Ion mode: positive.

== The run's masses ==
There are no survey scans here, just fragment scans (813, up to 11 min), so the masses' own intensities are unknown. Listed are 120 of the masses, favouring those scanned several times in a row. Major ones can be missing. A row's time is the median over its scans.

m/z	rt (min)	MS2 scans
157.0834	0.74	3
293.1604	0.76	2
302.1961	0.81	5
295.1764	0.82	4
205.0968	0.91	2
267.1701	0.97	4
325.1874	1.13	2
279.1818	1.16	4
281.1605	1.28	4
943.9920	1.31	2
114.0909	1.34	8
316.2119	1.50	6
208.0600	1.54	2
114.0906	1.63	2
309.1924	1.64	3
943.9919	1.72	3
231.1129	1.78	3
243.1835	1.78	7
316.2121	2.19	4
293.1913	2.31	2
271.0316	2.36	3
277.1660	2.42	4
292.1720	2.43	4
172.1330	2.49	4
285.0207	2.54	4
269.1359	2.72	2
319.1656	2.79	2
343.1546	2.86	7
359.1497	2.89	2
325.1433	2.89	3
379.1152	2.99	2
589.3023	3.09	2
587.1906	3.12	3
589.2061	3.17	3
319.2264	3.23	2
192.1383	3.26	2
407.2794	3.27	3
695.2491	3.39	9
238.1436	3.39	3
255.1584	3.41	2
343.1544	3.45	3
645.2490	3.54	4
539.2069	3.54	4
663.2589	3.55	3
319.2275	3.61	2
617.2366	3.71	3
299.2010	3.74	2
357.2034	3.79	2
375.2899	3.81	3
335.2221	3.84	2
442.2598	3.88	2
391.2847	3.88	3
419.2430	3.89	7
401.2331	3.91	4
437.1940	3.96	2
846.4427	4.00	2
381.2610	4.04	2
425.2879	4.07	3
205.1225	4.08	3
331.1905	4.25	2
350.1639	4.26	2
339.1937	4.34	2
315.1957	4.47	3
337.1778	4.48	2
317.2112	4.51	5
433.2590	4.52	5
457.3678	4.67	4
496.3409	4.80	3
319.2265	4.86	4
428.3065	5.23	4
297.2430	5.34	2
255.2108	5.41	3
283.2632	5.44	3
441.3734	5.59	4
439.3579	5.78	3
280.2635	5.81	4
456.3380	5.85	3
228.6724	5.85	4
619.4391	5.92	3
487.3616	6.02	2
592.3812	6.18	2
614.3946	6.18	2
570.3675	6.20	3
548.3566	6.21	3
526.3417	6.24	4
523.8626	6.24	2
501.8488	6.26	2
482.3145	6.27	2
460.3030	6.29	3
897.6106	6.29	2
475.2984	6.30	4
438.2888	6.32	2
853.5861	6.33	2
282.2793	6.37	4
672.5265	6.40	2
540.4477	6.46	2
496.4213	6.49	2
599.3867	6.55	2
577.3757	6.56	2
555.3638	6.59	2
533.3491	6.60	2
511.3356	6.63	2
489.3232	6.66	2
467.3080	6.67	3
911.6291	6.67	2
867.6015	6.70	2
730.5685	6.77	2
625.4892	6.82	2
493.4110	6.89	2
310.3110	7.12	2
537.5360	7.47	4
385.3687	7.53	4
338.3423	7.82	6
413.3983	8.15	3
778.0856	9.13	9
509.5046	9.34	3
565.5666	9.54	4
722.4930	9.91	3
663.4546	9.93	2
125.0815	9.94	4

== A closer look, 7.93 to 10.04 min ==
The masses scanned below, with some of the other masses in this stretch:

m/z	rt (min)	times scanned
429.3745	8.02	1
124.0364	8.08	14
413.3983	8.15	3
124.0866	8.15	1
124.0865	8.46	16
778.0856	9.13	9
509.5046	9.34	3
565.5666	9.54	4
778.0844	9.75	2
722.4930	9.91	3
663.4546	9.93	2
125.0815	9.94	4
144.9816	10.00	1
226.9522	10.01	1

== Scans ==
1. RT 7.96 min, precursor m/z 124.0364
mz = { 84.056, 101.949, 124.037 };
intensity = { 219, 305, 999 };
Ion formula probably C4H7NNaO2+. A better scan would help confirm this.

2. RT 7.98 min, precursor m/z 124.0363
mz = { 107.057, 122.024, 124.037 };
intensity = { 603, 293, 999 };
Ion formula probably C4H7NNaO2+. A better scan would help confirm this.

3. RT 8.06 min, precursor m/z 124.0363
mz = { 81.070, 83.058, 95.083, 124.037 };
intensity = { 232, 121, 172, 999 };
Ion formula probably C4H7NNaO2+. A better scan would help confirm this.

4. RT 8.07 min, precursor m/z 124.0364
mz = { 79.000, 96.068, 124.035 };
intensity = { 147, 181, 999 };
Ion formula probably C4H7NNaO2+. A better scan would help confirm this.

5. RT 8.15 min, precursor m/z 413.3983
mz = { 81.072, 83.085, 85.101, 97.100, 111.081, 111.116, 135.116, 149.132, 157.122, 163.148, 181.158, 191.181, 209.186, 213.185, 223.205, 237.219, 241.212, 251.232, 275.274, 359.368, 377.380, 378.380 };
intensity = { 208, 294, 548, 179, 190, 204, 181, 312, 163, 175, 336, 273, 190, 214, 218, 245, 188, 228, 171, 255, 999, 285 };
Ion formula probably C26H53O3+. A better scan would help confirm this.

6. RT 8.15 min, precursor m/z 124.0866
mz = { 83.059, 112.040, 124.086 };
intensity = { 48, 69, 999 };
Composition C6H10N3+; not identified further. A better scan would help confirm this.

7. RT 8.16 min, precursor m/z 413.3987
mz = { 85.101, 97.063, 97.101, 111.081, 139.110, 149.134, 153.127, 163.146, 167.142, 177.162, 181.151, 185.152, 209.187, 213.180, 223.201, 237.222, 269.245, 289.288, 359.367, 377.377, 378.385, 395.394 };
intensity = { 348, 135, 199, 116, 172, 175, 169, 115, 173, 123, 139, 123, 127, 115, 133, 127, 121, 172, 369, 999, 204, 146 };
[M+H]+ of C26H52O3; a weak lead is 26-hydroxyhexacosanoate, O=C(O)CCCCCCCCCCCCCCCCCCCCCCCCCO or something close to it.

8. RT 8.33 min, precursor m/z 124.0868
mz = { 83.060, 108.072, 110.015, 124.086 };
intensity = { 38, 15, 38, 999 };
Composition C6H10N3+; not identified further.

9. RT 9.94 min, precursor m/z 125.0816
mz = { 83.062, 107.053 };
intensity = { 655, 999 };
Ion formula probably C5H9N4+. A better scan would help confirm this.

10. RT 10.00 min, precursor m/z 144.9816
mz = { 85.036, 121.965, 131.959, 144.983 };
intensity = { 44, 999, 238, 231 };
Likely inorganic or metal-containing ion.

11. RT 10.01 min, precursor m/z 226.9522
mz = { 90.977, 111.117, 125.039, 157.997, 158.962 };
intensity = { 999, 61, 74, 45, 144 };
Likely salt cluster ion.

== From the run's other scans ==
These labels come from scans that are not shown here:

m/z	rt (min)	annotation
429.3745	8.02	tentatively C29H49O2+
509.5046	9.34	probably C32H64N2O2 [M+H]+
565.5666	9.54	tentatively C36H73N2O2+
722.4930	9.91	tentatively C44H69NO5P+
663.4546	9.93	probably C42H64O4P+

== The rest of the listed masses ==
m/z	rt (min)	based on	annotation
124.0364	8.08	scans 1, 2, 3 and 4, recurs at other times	tentatively C4H7NNaO2+ (perhaps background, or a peak's tail)
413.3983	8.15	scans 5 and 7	tentatively 26-hydroxyhexacosanoate or an isomer, C26H52O3 [M+H]+
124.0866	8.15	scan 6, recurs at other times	probably C6H10N3+ (perhaps background, or a peak's tail)
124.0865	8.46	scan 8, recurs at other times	probably C6H10N3+ (perhaps background, or a peak's tail)
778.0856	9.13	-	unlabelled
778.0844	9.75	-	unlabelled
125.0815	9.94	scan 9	tentatively C5H9N4+
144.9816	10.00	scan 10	probably an inorganic or metal-containing ion
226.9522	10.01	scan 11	probably a salt cluster ion